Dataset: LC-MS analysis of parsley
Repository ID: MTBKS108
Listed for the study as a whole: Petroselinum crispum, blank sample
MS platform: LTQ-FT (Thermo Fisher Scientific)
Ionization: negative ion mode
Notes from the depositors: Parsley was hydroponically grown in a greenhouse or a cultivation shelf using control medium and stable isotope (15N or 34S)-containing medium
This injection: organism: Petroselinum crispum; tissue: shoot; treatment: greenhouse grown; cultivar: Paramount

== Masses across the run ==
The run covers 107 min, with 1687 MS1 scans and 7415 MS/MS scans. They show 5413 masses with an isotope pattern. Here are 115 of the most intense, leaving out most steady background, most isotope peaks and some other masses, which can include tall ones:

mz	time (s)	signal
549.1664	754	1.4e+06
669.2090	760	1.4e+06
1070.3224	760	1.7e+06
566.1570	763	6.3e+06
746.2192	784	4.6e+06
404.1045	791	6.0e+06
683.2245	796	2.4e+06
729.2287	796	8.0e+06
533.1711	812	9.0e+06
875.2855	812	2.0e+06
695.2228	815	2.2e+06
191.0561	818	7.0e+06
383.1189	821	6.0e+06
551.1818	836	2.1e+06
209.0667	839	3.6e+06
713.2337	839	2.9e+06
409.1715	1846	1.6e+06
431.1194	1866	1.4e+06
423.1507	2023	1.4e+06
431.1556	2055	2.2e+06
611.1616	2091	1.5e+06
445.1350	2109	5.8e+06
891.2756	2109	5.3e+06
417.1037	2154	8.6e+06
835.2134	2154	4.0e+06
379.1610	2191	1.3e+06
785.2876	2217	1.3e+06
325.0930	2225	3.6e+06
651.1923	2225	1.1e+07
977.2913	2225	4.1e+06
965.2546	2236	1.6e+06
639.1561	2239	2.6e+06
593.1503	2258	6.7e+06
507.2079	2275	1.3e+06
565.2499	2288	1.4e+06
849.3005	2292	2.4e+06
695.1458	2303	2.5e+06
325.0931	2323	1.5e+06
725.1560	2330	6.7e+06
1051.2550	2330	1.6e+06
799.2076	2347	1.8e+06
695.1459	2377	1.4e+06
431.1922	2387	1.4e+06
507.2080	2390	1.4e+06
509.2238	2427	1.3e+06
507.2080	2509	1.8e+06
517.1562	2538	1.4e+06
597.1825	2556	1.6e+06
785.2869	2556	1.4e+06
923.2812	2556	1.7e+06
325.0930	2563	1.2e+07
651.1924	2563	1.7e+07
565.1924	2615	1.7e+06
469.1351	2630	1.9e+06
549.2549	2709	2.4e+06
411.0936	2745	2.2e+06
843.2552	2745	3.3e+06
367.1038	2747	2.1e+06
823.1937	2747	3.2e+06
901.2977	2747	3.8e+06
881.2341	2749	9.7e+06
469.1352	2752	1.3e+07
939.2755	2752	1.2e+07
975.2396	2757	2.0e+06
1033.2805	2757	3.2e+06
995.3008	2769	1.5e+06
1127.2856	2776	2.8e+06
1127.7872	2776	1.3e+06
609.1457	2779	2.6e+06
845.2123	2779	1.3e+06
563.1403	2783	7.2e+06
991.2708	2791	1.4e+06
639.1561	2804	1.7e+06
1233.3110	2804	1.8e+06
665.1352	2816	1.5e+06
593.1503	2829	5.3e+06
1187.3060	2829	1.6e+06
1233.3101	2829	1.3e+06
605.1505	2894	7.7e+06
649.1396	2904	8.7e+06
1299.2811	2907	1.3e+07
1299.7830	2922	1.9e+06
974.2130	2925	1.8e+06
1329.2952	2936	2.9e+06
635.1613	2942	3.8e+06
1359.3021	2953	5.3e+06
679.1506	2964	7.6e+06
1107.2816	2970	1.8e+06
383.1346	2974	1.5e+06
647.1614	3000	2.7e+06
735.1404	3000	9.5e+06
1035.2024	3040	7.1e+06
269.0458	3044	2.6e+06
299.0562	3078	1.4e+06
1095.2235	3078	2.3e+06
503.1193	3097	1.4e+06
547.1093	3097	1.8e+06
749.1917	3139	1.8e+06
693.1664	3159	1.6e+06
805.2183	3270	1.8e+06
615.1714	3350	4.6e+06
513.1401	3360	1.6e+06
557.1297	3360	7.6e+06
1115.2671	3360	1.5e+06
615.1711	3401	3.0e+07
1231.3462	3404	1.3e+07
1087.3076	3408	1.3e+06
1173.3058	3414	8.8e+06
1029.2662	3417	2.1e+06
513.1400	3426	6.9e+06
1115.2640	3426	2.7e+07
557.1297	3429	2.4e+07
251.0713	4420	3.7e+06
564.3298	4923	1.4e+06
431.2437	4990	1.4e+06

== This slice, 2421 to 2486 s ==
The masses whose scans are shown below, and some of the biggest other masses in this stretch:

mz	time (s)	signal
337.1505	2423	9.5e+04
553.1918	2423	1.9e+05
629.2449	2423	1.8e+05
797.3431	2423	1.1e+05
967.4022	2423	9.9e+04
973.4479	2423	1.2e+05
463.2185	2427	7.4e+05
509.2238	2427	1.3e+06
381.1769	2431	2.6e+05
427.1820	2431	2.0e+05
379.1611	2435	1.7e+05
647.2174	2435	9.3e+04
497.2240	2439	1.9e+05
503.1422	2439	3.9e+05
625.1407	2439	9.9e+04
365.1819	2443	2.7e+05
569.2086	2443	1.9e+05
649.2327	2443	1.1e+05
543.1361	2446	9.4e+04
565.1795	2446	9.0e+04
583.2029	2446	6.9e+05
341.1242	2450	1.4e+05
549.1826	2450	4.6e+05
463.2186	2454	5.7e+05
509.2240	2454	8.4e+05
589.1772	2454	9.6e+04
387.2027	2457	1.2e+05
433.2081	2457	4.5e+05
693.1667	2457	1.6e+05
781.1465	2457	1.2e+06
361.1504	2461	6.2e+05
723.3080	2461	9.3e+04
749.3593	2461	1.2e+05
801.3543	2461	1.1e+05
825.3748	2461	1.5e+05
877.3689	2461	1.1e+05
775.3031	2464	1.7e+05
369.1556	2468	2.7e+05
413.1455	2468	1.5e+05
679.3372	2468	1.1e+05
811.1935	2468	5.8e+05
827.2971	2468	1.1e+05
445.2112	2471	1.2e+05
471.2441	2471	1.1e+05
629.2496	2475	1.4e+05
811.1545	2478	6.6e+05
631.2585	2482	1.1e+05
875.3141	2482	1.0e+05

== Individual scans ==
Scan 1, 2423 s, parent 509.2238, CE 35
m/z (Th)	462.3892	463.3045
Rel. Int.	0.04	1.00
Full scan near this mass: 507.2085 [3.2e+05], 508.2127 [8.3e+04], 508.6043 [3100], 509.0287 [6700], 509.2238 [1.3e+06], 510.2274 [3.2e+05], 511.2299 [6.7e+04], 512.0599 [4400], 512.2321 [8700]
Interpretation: Best ion formula, uncertain: C22H37O13-. A better scan would help confirm this. Much of the strong signal is not assigned to this ion.

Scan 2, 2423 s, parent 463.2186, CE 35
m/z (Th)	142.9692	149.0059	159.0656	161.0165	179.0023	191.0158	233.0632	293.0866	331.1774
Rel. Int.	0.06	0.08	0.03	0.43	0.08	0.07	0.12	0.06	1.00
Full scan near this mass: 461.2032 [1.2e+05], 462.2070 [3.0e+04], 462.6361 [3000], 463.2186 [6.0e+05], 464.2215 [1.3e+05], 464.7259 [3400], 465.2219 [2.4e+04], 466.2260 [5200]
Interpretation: Best ion formula, uncertain: C21H35O11-.
Peak assignments:
m/z 293.0866 C11H17O9-
m/z 331.1774 C16H27O7-

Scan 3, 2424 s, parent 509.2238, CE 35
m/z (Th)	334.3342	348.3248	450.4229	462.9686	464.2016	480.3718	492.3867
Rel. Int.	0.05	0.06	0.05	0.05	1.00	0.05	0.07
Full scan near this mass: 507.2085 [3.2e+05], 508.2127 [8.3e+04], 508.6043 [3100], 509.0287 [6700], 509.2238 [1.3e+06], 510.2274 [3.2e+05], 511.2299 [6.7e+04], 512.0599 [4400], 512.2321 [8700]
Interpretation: Best ion formula, uncertain: C22H37O13-. A better scan would help confirm this. Much of the strong signal is not assigned to this ion.

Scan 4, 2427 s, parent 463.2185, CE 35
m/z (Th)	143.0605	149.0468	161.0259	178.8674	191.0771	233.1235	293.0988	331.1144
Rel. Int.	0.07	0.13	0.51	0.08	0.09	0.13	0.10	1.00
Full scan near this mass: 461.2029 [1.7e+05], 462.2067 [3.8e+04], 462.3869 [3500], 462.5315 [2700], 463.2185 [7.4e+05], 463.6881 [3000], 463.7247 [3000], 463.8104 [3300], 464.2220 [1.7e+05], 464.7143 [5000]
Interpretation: Best ion formula, uncertain: C21H35O11-. This ion alone may not settle the call. Much of the strong signal is not assigned to this ion.

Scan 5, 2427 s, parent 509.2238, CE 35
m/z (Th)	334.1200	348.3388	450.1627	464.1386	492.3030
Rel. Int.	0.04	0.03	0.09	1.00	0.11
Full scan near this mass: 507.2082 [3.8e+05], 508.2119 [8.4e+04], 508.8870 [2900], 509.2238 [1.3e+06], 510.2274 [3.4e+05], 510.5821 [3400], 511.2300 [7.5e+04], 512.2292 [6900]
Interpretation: Best ion formula, uncertain: C22H37O13-. A better scan would help confirm this. Much of the strong signal is not assigned to this ion.

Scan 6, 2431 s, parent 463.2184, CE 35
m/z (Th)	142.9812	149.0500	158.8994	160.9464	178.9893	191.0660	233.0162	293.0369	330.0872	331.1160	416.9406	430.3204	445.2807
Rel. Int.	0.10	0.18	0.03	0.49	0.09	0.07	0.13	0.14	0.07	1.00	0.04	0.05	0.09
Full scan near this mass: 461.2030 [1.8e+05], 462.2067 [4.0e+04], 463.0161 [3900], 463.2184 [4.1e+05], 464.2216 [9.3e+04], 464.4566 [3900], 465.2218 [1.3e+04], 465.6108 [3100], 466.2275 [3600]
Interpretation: Best ion formula, uncertain: C21H35O11-. This ion alone may not settle the call.

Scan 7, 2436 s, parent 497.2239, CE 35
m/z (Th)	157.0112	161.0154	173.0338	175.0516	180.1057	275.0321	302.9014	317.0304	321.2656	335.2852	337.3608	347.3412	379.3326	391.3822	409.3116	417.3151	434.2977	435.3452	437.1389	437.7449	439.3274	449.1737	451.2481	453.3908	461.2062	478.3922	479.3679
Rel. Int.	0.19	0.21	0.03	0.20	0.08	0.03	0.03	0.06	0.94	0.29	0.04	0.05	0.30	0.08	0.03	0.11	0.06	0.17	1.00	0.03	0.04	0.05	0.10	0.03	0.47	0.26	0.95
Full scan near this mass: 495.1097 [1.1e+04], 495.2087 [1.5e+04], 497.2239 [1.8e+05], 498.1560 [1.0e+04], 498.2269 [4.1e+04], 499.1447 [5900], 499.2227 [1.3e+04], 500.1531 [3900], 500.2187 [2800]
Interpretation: Best ion formula, uncertain: C21H37O13-. A better scan would help confirm this. Much of the strong signal is not assigned to this ion.

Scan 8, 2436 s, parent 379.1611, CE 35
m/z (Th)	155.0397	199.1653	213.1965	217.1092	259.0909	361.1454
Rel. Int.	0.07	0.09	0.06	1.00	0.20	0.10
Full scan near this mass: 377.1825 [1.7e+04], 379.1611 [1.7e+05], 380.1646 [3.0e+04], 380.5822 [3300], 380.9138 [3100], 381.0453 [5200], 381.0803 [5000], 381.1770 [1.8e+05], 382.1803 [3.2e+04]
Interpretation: Best ion formula, uncertain: C16H27O10-.

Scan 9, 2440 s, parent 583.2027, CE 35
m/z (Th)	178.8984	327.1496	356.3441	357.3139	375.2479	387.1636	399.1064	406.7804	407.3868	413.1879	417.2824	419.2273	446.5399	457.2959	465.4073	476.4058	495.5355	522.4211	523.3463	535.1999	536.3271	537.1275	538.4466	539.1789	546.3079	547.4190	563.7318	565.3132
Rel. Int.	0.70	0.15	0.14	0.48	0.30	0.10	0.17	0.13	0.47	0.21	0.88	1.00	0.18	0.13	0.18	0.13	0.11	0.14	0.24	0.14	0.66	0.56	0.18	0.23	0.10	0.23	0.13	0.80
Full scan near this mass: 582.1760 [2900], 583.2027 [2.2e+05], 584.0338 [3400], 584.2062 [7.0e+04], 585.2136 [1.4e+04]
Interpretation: Best ion formula, uncertain: C27H35O14-. A better scan would help confirm this. Much of the strong signal is not assigned to this ion.

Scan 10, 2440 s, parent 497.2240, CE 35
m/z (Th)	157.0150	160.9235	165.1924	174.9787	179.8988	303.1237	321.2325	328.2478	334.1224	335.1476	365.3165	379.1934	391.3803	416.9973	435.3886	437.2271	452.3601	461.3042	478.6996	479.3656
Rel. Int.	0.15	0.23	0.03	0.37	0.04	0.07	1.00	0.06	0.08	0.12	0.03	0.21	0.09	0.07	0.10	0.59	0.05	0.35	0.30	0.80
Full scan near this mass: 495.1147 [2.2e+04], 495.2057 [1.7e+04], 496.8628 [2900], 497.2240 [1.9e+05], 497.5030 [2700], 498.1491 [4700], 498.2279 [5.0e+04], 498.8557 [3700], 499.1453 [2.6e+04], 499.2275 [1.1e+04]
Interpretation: Best ion formula, uncertain: C21H37O13-. A better scan would help confirm this. Much of the strong signal is not assigned to this ion.

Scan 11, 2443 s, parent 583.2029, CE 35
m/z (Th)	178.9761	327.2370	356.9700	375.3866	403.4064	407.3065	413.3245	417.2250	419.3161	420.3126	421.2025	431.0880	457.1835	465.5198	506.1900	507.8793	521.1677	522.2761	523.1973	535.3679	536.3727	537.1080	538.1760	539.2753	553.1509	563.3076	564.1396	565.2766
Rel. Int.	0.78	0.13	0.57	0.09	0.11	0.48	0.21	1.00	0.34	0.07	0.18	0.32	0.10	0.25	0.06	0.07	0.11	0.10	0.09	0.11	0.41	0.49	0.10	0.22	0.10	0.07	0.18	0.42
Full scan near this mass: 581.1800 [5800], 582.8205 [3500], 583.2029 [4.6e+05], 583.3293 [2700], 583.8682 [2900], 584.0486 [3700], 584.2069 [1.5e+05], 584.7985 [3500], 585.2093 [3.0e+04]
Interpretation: Best ion formula, uncertain: C27H35O14-. A better scan would help confirm this. Much of the strong signal is not assigned to this ion.

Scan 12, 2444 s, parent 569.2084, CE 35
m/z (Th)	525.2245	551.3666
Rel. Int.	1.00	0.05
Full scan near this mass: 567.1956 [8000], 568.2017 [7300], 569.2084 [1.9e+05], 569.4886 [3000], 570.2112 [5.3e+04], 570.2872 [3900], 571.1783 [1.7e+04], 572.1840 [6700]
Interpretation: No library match. Tentative formulas, best first: C27H39O9P2-, score 0.24.

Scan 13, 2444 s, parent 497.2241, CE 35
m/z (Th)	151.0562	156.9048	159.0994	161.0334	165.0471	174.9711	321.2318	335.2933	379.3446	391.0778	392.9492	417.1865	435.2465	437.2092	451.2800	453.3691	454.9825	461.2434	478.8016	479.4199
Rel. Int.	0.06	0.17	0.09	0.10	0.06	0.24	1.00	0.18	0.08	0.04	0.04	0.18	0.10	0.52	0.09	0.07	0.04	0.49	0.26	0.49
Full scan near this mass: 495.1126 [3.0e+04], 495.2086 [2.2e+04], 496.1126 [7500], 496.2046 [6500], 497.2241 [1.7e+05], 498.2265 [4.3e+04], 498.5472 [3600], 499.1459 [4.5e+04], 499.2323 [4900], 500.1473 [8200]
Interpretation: Best ion formula, uncertain: C21H37O13-. A better scan would help confirm this. Much of the strong signal is not assigned to this ion.

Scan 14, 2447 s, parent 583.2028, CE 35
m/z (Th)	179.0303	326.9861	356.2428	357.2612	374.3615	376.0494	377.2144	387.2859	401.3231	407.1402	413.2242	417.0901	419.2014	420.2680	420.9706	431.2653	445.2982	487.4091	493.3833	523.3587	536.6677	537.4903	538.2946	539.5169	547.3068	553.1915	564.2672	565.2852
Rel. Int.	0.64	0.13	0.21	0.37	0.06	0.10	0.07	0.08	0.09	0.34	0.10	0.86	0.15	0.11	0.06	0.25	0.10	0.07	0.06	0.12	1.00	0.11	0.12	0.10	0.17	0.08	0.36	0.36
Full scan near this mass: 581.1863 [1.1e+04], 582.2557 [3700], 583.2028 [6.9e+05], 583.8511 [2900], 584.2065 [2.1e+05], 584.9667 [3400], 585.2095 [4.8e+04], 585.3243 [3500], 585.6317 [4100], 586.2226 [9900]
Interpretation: Best ion formula, uncertain: C27H35O14-. A better scan would help confirm this. Much of the strong signal is not assigned to this ion.

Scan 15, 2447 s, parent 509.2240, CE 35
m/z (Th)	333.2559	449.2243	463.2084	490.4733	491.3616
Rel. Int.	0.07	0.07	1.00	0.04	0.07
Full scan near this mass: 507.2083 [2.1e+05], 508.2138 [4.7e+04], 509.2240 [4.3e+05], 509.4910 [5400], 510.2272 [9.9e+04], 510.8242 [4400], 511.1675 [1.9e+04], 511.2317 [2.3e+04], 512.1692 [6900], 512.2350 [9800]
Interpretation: Best ion formula, uncertain: C22H37O13-. A better scan would help confirm this. Much of the strong signal is not assigned to this ion.

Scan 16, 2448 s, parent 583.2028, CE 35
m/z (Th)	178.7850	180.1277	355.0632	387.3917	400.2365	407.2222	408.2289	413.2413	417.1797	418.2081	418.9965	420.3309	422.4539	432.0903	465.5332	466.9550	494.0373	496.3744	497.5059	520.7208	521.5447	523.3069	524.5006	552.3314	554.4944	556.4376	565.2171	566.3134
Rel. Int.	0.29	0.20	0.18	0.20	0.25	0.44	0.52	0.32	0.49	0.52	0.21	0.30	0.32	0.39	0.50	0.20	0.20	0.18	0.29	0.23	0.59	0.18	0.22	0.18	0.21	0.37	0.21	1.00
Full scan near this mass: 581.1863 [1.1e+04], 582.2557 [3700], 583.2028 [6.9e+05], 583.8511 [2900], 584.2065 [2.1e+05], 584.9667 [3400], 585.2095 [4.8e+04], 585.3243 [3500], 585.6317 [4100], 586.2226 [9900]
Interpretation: Best ion formula, uncertain: C27H35O14-. A better scan would help confirm this. Much of the strong signal is not assigned to this ion.

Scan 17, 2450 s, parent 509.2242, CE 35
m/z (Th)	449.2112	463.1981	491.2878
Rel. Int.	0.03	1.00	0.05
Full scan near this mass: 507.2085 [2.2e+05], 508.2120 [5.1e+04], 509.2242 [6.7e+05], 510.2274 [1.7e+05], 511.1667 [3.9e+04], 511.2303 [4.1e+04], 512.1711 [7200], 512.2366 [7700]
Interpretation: Best ion formula, uncertain: C22H37O13-. This ion alone may not settle the call. Much of the strong signal is not assigned to this ion.

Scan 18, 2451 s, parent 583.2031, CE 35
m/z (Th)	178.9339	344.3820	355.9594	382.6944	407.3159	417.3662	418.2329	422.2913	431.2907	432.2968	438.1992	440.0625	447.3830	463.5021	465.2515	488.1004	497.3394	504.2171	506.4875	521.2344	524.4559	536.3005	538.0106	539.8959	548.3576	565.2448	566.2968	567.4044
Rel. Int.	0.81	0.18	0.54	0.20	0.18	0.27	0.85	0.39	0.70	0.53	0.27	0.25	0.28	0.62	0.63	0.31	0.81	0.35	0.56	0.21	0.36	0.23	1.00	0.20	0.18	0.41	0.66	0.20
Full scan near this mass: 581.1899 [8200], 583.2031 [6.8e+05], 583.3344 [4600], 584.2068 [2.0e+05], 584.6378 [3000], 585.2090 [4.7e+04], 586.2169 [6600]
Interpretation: Best ion formula, uncertain: C27H35O14-. Much of the strong signal is not assigned to this ion.

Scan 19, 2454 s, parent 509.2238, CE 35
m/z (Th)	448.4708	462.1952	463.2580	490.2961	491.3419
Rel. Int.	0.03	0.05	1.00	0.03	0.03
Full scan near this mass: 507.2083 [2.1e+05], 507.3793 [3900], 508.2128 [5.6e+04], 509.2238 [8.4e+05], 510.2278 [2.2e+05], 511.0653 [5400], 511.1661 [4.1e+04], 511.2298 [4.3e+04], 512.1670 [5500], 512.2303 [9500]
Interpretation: Best ion formula, uncertain: C22H37O13-. This ion alone may not settle the call. Much of the strong signal is not assigned to this ion.

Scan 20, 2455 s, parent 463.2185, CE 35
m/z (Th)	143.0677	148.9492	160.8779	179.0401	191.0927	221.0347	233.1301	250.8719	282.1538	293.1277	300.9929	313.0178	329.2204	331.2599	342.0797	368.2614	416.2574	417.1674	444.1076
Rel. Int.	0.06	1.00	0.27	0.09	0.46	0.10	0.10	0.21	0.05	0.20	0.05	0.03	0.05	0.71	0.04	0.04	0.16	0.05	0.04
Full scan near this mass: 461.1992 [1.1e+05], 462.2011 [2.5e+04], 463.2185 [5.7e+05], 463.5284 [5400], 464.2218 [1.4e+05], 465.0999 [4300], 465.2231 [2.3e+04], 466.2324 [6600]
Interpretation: Best ion formula, uncertain: C21H35O11-. A better scan would help confirm this. Much of the strong signal is not assigned to this ion.

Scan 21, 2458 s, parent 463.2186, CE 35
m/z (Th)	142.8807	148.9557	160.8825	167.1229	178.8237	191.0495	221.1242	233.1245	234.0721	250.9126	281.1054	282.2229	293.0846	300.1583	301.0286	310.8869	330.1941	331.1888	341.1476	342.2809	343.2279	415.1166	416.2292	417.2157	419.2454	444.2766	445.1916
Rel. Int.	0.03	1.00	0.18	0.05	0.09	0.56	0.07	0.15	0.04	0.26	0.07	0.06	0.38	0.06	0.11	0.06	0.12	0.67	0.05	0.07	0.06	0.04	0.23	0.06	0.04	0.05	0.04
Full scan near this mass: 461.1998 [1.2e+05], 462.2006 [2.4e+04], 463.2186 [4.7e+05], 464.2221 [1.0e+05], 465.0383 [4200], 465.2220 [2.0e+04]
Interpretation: Best ion formula, uncertain: C21H35O11-. A better scan would help confirm this. Much of the strong signal is not assigned to this ion.

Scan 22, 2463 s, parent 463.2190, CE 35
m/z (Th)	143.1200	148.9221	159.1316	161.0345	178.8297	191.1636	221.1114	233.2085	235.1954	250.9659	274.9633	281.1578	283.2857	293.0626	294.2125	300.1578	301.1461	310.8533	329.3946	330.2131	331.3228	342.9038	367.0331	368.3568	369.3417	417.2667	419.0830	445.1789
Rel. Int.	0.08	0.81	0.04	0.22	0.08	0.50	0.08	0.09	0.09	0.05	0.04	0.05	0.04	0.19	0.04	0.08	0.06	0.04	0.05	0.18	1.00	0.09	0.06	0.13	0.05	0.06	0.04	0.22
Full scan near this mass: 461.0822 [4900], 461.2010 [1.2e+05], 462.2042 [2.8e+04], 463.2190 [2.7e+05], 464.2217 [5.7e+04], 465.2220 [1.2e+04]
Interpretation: Best ion formula, uncertain: C21H35O11-. A better scan would help confirm this. Much of the strong signal is not assigned to this ion.

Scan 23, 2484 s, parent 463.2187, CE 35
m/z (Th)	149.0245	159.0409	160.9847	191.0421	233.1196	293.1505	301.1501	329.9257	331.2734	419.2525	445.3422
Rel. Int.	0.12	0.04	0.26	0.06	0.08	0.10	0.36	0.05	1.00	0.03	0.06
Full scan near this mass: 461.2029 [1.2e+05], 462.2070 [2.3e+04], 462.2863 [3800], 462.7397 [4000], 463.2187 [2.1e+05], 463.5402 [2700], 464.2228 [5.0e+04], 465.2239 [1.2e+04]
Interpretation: Best ion formula, uncertain: C21H35O11-. A better scan would help confirm this. Much of the strong signal is not assigned to this ion.

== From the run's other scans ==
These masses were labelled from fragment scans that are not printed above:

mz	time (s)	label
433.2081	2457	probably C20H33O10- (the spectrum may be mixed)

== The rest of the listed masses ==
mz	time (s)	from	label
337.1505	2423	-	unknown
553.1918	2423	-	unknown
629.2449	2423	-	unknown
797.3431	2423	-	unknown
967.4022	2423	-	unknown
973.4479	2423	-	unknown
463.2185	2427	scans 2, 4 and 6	tentatively C21H35O11-
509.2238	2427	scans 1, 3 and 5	tentatively C22H37O13- (the spectrum may be mixed)
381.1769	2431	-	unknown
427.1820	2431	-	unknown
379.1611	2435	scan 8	tentatively C16H27O10-
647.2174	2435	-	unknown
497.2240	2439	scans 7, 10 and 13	tentatively C21H37O13- (the spectrum may be mixed)
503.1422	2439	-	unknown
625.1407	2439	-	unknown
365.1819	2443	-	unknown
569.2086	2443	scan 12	unknown
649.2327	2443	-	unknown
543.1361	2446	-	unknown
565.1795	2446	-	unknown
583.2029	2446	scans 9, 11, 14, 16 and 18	tentatively C27H35O14- (the spectrum may be mixed)
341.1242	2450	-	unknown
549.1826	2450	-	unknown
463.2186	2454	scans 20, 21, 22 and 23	tentatively C21H35O11- (the spectrum may be mixed)
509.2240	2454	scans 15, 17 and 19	tentatively C22H37O13- (the spectrum may be mixed)
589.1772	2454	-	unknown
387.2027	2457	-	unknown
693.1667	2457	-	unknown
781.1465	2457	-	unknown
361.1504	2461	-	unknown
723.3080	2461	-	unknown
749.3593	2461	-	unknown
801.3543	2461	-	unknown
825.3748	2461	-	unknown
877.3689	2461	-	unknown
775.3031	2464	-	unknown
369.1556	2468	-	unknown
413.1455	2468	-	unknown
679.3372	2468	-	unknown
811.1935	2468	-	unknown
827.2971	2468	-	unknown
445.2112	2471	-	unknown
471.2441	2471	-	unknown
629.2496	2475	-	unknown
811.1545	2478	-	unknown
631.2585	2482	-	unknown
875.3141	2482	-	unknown